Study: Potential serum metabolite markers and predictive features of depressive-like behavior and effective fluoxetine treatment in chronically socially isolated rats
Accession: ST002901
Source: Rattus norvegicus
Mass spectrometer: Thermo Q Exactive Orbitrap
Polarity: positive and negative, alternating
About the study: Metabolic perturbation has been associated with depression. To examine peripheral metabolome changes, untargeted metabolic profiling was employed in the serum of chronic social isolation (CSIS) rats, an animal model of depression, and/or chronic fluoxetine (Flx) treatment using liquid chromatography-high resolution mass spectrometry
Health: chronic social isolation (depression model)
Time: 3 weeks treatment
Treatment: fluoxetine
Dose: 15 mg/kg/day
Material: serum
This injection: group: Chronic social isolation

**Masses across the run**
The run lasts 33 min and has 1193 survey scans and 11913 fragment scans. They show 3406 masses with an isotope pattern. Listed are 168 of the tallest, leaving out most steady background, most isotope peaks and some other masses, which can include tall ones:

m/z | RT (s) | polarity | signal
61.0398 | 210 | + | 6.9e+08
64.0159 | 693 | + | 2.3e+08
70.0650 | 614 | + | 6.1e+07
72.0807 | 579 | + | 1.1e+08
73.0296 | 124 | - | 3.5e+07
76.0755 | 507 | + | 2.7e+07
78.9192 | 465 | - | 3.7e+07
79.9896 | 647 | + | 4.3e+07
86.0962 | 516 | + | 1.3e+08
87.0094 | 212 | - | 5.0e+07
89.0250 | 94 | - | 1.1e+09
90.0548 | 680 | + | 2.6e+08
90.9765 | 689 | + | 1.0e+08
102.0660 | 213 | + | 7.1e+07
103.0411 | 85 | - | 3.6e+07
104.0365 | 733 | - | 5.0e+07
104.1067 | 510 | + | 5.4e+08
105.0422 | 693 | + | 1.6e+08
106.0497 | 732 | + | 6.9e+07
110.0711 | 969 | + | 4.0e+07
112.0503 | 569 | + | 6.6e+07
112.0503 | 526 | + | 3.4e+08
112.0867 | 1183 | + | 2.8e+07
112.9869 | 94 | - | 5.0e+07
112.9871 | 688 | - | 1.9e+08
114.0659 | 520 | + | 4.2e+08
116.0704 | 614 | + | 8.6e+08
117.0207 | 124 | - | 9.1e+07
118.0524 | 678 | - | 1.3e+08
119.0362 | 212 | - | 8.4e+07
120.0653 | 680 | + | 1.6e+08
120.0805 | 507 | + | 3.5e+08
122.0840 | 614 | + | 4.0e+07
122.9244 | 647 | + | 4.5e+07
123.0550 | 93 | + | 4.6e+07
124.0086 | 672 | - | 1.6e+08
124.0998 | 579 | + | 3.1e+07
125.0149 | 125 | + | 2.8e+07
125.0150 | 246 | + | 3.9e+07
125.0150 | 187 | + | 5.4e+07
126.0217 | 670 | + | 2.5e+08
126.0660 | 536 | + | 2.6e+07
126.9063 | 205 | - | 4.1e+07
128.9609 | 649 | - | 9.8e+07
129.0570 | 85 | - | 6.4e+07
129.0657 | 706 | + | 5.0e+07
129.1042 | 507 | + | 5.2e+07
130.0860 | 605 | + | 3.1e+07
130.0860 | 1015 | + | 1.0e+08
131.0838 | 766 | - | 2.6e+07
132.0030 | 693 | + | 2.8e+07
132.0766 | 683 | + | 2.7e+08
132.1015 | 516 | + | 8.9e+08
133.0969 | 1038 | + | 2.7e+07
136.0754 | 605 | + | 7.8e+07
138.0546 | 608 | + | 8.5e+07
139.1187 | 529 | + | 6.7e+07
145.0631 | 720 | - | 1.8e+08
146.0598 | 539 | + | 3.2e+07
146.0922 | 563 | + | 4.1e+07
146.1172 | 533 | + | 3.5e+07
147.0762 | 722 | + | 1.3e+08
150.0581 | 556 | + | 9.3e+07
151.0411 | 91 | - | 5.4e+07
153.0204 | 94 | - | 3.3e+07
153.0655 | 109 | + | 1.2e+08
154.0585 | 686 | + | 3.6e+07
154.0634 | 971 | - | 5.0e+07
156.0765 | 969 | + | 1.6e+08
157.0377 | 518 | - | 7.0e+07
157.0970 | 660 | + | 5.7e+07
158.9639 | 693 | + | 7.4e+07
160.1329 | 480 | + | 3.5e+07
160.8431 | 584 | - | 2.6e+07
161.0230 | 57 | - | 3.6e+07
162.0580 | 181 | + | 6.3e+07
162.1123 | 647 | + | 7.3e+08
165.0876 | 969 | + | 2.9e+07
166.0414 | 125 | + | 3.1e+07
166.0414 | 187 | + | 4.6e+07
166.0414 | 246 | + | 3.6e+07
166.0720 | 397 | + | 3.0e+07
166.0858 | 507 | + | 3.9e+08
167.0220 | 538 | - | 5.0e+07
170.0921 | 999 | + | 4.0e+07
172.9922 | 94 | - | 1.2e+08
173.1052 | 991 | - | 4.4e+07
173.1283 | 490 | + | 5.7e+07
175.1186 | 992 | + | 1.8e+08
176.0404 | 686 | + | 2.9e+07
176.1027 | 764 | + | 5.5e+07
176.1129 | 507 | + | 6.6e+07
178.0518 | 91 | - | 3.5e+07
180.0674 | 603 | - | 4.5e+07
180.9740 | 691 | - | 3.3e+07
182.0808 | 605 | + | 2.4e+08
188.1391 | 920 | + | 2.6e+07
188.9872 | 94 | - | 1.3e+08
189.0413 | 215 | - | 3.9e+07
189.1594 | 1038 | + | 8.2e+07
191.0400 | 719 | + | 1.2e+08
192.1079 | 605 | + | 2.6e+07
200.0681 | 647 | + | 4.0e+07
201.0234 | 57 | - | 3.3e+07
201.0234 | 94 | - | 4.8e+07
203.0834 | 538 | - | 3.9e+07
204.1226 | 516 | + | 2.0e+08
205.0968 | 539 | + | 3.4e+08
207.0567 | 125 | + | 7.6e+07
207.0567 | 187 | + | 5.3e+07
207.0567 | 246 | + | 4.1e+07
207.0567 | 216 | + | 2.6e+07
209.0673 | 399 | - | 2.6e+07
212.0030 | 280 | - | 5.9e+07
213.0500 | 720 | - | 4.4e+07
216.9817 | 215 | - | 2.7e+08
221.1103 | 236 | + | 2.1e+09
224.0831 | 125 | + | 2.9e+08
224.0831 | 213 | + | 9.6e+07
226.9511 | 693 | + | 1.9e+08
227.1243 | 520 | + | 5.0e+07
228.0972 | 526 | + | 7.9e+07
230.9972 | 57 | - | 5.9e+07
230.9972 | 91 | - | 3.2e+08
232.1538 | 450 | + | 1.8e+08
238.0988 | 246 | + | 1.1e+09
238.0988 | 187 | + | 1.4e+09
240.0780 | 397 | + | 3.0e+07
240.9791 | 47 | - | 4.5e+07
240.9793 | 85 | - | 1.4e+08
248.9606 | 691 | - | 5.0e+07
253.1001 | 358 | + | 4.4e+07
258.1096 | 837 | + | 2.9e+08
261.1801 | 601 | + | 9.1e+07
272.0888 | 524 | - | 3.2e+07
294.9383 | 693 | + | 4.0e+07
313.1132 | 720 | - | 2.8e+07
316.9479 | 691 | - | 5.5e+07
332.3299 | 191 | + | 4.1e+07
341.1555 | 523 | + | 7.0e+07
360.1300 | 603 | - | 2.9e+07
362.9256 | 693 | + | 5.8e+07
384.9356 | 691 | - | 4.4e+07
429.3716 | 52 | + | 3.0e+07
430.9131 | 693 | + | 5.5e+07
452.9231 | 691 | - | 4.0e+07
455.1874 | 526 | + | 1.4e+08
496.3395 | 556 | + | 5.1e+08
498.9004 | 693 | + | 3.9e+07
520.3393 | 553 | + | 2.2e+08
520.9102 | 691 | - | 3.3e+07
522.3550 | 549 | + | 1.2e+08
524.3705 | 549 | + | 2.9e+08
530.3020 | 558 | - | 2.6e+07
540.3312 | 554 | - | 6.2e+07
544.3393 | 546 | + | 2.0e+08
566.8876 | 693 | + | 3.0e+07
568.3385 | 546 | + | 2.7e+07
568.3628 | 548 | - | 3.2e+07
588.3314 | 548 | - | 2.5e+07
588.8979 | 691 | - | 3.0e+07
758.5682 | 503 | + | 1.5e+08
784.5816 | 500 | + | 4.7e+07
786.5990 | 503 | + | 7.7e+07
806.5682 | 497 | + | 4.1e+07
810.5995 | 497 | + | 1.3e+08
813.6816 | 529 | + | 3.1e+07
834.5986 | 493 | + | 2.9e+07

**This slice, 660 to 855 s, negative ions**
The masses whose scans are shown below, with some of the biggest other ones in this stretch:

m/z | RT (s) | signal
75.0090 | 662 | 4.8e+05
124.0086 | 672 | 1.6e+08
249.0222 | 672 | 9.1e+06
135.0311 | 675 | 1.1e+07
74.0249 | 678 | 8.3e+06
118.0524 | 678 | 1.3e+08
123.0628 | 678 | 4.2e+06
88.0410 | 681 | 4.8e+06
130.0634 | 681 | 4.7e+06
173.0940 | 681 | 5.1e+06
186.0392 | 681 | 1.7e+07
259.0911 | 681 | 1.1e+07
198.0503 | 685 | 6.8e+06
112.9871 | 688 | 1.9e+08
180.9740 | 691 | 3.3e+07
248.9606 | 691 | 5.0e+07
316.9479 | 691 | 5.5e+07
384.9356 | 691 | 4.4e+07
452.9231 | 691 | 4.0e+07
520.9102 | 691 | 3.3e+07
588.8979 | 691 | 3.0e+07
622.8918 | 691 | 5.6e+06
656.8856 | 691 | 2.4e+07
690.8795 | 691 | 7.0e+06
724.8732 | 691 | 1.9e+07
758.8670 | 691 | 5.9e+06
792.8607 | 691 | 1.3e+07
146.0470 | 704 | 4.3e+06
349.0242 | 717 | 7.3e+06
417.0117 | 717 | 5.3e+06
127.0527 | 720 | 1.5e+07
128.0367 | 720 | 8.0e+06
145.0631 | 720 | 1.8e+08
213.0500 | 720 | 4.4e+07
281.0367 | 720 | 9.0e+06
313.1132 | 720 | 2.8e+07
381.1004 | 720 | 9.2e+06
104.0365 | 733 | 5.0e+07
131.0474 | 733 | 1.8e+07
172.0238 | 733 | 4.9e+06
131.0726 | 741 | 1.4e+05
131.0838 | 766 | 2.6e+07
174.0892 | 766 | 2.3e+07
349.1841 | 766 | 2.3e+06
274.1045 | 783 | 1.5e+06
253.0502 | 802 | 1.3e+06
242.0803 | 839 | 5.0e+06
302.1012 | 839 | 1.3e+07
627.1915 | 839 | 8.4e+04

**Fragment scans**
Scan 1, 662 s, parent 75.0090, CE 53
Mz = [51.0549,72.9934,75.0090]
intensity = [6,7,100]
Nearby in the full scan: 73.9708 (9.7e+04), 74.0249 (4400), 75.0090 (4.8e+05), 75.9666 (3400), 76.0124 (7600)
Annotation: Likely formula C2H4O3 ([M-H]-, ion C2H3O3-).

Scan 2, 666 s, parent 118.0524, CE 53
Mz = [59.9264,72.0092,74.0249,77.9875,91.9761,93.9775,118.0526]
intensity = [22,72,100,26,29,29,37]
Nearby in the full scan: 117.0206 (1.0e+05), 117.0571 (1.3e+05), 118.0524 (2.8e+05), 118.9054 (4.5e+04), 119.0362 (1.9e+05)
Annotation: No confident match or formula.

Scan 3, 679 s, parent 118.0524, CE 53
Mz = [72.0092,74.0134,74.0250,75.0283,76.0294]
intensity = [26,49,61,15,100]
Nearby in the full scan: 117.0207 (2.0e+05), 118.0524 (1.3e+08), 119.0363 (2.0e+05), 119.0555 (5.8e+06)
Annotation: Unassigned.

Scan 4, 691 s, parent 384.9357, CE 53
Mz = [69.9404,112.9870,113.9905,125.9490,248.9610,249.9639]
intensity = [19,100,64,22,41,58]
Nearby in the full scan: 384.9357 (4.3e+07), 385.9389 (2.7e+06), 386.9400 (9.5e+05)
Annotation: Reads as inorganic or metal-containing ion.

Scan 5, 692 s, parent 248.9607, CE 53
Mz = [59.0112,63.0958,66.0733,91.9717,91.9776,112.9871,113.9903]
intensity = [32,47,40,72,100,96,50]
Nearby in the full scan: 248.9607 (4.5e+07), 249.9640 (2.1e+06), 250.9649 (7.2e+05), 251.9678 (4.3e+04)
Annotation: Reads as inorganic or metal-containing ion.

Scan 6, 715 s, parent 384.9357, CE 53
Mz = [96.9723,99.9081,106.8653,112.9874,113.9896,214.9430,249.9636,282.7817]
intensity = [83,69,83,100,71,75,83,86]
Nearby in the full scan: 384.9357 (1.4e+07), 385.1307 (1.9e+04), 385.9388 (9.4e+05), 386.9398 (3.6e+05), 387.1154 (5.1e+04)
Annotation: Reads as inorganic or metal-containing ion.

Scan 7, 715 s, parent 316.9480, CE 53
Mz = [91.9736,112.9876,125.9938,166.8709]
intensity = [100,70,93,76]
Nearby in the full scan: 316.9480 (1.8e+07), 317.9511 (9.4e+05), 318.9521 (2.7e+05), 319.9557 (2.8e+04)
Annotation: Reads as inorganic or metal-containing ion.

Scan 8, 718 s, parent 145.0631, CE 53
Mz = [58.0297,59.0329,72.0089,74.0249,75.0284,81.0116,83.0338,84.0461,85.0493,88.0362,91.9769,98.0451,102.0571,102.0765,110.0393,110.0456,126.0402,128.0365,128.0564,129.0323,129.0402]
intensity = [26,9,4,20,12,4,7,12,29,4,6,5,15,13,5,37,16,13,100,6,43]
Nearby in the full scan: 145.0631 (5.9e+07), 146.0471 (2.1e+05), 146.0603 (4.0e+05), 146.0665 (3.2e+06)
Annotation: Losses from the precursor: NH3 to 128.0365, HNCO to 102.0571.

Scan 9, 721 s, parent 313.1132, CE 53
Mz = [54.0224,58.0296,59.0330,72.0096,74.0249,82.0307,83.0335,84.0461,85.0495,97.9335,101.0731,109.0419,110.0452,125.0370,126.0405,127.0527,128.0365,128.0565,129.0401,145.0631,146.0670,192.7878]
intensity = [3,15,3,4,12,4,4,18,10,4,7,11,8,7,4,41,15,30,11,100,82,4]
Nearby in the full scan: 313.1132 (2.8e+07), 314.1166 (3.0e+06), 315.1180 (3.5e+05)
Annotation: Tentative composition C10H18N4NaO6-. Another ion of the same compound would help confirm this.
Peak assignments:
128.0365 C5H6NO3-
126.0405 C2H8NO5-
109.0419 C5H5N2O-
101.0731 C4H9N2O-
84.0461 C4H6NO-
82.0307 C4H4NO-
74.0249 C2H4NO2-
58.0296 C2H4NO-

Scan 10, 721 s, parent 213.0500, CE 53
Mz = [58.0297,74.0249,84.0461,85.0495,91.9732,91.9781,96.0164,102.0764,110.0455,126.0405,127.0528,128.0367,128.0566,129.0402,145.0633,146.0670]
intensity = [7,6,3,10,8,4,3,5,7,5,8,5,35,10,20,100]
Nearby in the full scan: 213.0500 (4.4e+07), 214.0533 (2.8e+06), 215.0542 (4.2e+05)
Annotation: No annotation.

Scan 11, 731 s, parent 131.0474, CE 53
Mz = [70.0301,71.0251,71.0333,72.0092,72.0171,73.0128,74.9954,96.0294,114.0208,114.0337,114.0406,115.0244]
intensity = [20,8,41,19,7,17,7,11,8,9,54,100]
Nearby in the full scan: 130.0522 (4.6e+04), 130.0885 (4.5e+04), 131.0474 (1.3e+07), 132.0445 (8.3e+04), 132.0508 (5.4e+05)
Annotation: No confident match or formula.

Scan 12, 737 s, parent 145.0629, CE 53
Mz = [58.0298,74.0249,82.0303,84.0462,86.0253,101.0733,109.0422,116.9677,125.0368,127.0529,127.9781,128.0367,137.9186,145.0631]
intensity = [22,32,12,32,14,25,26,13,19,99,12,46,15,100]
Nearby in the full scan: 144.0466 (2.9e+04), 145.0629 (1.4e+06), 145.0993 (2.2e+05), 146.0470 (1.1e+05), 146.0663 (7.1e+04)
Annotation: Likely formula C5H10N2O3 ([M-H]-, ion C5H9N2O3-).

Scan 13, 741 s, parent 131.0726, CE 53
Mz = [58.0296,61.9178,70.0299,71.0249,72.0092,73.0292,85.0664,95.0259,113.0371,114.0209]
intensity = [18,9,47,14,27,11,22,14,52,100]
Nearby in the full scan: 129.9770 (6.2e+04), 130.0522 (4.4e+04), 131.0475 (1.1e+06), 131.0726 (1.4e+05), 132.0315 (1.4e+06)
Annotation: Unassigned. The spectrum may be mixed.

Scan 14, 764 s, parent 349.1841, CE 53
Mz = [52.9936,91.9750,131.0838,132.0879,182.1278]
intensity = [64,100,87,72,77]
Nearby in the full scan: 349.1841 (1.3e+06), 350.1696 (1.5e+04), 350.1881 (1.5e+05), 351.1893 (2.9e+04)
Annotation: Composition C12H25N6O6-; not identified further. A better scan would help confirm this.

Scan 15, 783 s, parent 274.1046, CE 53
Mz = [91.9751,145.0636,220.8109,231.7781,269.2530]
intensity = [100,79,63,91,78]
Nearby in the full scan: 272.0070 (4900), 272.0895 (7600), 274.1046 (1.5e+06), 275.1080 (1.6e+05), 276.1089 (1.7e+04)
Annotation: Tentative composition C10H16N3O6-. A better scan would help confirm this. Much of the strong signal is not assigned to this ion.

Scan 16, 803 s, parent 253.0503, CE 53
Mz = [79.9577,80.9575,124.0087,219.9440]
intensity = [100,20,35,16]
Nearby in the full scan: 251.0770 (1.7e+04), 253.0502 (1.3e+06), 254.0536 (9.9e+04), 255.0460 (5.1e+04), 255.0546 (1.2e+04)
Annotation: Tentatively Glutaurine, NC(CCC(=O)NCCS(=O)(=O)O)C(=O)O (C7H14N2O6S, [M-H]-). Class: Carboxylic acids and derivatives.
Ranked candidates for C7H14N2O6S [M-H]-:
70% Glutaurine, NC(CCC(=O)NCCS(=O)(=O)O)C(=O)O
30% not listed
Peak assignments:
124.0087 C2H6NO3S-

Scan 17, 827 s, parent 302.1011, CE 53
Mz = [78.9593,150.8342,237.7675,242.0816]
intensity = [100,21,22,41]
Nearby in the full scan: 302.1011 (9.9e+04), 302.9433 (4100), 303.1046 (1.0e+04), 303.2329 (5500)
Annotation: Composition C9H21NO8P-; not identified further. A better scan would help confirm this.
Peak assignments:
242.0816 C7H17NO6P- (loss of C2H4O2)
78.9593 O3P-

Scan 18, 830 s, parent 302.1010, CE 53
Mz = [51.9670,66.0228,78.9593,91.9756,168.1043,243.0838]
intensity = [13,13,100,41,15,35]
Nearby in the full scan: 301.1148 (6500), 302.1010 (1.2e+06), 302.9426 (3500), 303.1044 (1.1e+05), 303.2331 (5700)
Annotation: Tentative composition C9H21NO8P-. Another ion of the same compound would help confirm this.
Peak assignments:
78.9593 O3P-

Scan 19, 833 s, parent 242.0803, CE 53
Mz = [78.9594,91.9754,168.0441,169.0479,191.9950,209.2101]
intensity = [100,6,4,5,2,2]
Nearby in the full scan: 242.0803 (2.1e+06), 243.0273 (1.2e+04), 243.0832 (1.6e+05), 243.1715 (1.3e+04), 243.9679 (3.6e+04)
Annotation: Likely formula C7H18NO6P ([M-H]-, ion C7H17NO6P-).
Peak assignments:
78.9594 O3P-

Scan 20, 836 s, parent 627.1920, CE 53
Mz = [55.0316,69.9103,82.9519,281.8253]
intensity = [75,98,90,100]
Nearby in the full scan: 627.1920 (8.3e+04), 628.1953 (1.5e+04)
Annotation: Tentative composition C28H35O16-. Much of the strong signal is not assigned to this ion.

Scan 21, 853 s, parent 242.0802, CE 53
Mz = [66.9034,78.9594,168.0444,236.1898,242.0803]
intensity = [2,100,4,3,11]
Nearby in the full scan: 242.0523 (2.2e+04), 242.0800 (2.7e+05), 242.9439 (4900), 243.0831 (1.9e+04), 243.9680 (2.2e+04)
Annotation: Likely formula C7H18NO6P ([M-H]-, ion C7H17NO6P-). A better scan would help confirm this.
Peak assignments:
242.0803 precursor
168.0444 C4H11NO4P- (loss of C3H6O2)
78.9594 O3P-

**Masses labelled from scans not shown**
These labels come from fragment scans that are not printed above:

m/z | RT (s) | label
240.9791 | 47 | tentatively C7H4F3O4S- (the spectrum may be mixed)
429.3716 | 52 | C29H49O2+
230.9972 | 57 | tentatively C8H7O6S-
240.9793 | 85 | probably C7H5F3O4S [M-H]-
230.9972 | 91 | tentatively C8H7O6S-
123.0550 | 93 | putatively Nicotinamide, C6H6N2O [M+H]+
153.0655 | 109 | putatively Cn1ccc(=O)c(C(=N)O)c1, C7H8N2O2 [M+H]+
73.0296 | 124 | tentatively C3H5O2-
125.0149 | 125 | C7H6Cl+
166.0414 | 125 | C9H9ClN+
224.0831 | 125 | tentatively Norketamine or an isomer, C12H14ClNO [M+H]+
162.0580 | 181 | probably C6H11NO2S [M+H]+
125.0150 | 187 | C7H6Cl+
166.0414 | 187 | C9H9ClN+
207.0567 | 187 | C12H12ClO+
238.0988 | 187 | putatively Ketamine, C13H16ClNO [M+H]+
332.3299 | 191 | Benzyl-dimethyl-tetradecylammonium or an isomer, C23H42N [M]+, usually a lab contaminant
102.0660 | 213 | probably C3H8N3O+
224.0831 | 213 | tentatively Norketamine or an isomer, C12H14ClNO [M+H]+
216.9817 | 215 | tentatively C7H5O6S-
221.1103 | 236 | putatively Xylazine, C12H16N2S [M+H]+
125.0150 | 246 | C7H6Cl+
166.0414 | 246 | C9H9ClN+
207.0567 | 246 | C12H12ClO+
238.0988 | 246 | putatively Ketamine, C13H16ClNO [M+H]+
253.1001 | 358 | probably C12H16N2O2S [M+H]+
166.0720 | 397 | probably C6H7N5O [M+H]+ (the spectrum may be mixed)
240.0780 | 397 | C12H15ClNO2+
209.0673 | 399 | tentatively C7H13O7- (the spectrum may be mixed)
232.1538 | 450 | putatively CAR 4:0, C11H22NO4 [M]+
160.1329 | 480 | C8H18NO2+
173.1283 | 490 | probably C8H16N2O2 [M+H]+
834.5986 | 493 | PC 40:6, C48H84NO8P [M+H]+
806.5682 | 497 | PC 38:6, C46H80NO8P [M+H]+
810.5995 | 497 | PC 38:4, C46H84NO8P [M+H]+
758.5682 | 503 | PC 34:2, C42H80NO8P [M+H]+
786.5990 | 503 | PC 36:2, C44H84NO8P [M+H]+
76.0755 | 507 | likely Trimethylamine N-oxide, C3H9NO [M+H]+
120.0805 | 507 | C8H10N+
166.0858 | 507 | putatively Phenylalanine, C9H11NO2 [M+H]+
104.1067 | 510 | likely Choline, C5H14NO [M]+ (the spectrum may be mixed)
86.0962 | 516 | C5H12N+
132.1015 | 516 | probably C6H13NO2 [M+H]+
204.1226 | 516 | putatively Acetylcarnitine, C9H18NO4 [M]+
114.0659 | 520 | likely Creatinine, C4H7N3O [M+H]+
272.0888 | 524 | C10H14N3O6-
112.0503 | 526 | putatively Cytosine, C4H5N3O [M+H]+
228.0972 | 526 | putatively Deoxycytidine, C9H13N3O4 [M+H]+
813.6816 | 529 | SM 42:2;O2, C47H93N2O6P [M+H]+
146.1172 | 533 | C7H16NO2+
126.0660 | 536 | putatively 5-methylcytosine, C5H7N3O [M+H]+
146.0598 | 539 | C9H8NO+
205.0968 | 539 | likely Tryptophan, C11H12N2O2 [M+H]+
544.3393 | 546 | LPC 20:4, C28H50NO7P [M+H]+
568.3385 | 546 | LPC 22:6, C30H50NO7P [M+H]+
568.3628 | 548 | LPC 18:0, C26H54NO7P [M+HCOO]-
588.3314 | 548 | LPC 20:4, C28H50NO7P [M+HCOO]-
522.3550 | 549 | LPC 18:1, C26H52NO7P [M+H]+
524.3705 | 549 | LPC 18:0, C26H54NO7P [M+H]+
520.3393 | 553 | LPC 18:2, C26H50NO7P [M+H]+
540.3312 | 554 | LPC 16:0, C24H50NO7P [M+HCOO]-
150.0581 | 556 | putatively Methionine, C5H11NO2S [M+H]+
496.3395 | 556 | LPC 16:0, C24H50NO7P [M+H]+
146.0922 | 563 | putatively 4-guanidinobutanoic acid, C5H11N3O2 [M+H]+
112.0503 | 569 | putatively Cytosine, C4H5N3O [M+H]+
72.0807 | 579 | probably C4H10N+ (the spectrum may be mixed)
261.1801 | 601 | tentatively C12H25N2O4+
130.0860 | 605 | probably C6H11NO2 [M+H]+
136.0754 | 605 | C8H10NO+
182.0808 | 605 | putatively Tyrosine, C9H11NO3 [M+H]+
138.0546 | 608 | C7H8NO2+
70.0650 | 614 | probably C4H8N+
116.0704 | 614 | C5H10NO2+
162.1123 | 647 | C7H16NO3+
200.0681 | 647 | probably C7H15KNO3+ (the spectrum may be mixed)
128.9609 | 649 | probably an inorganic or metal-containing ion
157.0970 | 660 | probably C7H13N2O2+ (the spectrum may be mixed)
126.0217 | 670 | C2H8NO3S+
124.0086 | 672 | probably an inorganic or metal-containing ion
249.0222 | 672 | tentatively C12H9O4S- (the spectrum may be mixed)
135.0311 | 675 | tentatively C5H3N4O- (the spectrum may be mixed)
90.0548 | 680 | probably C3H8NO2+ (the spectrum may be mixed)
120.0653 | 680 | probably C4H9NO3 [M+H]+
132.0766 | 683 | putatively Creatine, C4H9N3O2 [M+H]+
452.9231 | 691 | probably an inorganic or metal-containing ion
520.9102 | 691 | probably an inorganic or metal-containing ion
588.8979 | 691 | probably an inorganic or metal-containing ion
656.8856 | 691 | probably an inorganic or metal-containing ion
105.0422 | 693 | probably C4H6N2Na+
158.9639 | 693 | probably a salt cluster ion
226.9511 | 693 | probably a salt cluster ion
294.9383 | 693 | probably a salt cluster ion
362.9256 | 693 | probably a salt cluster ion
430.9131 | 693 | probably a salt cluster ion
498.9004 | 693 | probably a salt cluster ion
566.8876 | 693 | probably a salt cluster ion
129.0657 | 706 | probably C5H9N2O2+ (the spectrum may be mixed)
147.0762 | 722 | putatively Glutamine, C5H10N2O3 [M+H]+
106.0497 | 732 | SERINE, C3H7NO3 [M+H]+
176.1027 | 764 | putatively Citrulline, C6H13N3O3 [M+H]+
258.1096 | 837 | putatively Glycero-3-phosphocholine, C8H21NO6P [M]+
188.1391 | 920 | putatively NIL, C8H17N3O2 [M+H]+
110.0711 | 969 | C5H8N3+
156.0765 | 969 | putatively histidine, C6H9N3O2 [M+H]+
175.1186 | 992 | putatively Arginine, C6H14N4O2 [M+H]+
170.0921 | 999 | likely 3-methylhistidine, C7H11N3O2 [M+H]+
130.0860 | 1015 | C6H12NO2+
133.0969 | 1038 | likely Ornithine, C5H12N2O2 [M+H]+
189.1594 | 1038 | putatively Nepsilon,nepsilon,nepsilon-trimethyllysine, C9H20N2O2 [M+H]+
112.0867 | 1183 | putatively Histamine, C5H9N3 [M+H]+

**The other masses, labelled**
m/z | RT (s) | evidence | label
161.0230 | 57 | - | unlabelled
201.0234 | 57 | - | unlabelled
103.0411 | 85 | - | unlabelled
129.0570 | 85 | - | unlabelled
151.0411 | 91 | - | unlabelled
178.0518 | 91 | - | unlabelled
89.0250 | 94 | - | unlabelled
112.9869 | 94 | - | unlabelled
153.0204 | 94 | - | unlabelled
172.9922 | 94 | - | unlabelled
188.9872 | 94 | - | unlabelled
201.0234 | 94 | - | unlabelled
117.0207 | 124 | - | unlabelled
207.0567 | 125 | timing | probably [M+H-NH3]+ of the molecule that gives 224.0831 (tentatively Norketamine or an isomer)
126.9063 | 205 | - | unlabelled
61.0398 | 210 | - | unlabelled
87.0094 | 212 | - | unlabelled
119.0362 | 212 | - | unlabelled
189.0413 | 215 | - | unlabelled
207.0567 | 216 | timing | probably [M+H-NH3]+ of the molecule that gives 224.0831 (tentatively Norketamine or an isomer)
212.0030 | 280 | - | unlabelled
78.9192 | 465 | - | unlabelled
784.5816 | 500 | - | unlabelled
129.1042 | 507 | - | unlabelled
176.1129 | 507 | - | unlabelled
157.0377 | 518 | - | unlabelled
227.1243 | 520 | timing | probably [2M+H]+ of the molecule that gives 114.0659 (likely Creatinine)
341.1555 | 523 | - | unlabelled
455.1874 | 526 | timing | probably [2M+H]+ of the molecule that gives 228.0972 (putatively Deoxycytidine)
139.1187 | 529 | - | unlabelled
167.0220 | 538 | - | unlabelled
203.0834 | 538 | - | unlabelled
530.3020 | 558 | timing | probably [M+Cl]- of the molecule that gives 540.3312 (LPC 16:0)
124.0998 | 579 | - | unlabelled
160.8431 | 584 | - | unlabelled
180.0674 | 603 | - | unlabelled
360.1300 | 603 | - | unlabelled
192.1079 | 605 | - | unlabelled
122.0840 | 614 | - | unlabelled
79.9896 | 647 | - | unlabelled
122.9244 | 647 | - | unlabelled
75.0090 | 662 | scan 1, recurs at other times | probably C2H4O3 [M-H]- (perhaps background, or a peak's tail)
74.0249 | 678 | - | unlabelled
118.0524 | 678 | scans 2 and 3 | unlabelled
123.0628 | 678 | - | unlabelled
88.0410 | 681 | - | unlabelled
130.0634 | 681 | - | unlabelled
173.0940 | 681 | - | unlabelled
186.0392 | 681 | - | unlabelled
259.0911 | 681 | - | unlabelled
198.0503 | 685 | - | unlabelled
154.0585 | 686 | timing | probably [M+Na]+ of the molecule that gives 132.0766 (putatively Creatine)
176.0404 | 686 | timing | probably [M+2Na-H]+ of the molecule that gives 132.0766 (putatively Creatine)
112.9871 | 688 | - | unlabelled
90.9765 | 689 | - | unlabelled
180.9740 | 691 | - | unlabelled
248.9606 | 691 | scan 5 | probably an inorganic or metal-containing ion
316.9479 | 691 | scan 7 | probably an inorganic or metal-containing ion
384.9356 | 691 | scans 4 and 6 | probably an inorganic or metal-containing ion
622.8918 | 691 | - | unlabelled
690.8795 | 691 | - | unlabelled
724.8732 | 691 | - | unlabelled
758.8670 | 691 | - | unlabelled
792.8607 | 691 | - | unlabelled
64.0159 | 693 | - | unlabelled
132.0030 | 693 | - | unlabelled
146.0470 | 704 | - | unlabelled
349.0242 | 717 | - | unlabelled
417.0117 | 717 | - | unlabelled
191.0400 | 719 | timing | probably [M+2Na-H]+ of the molecule that gives 147.0762 (putatively Glutamine)
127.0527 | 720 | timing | probably an in-source fragment of the molecule that gives 313.1132 (tentatively C10H18N4NaO6-)
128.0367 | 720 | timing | probably an in-source fragment of the molecule that gives 313.1132 (tentatively C10H18N4NaO6-)
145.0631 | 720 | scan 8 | unlabelled
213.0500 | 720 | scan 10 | unlabelled
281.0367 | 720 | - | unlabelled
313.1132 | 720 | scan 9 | tentatively C10H18N4NaO6-
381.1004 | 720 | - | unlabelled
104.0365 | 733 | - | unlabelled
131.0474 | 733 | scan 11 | unlabelled
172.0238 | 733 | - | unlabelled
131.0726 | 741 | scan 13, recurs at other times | unlabelled (perhaps background, or a peak's tail)
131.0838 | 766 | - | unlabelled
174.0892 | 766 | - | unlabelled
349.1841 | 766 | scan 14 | probably C12H25N6O6-
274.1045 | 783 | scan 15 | tentatively C10H16N3O6- (the spectrum may be mixed)
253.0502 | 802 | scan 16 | tentatively Glutaurine, C7H14N2O6S [M-H]-
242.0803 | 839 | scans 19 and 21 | probably C7H18NO6P [M-H]-
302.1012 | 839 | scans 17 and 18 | probably C9H21NO8P-
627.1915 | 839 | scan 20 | tentatively C28H35O16- (the spectrum may be mixed)
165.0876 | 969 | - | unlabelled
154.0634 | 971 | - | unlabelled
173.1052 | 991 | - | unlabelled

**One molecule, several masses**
- At 125 s, 2 masses probably come from one molecule, tentatively Norketamine or an isomer (C12H14ClNO): 224.0831 [M+H]+ and 207.0567 [M+H-NH3]+.
- At 213 s, 2 masses probably come from one molecule, tentatively Norketamine or an isomer (C12H14ClNO): 224.0831 [M+H]+ and 207.0567 [M+H-NH3]+.
- At 520 s, 2 masses probably come from one molecule, likely Creatinine (C4H7N3O): 114.0659 [M+H]+ and 227.1243 [2M+H]+.
- At 526 s, 2 masses probably come from one molecule, putatively Deoxycytidine (C9H13N3O4): 228.0972 [M+H]+ and 455.1874 [2M+H]+.
- At 554 s, 2 masses probably come from one molecule, LPC 16:0 (C24H50NO7P): 540.3312 [M+HCOO]- and 530.3020 [M+Cl]-.
- At 683 s, 3 masses probably come from one molecule, putatively Creatine (C4H9N3O2): 132.0766 [M+H]+, 154.0585 [M+Na]+ and 176.0404 [M+2Na-H]+.
- At 722 s, 2 masses probably come from one molecule, putatively Glutamine (C5H10N2O3): 147.0762 [M+H]+ and 191.0400 [M+2Na-H]+.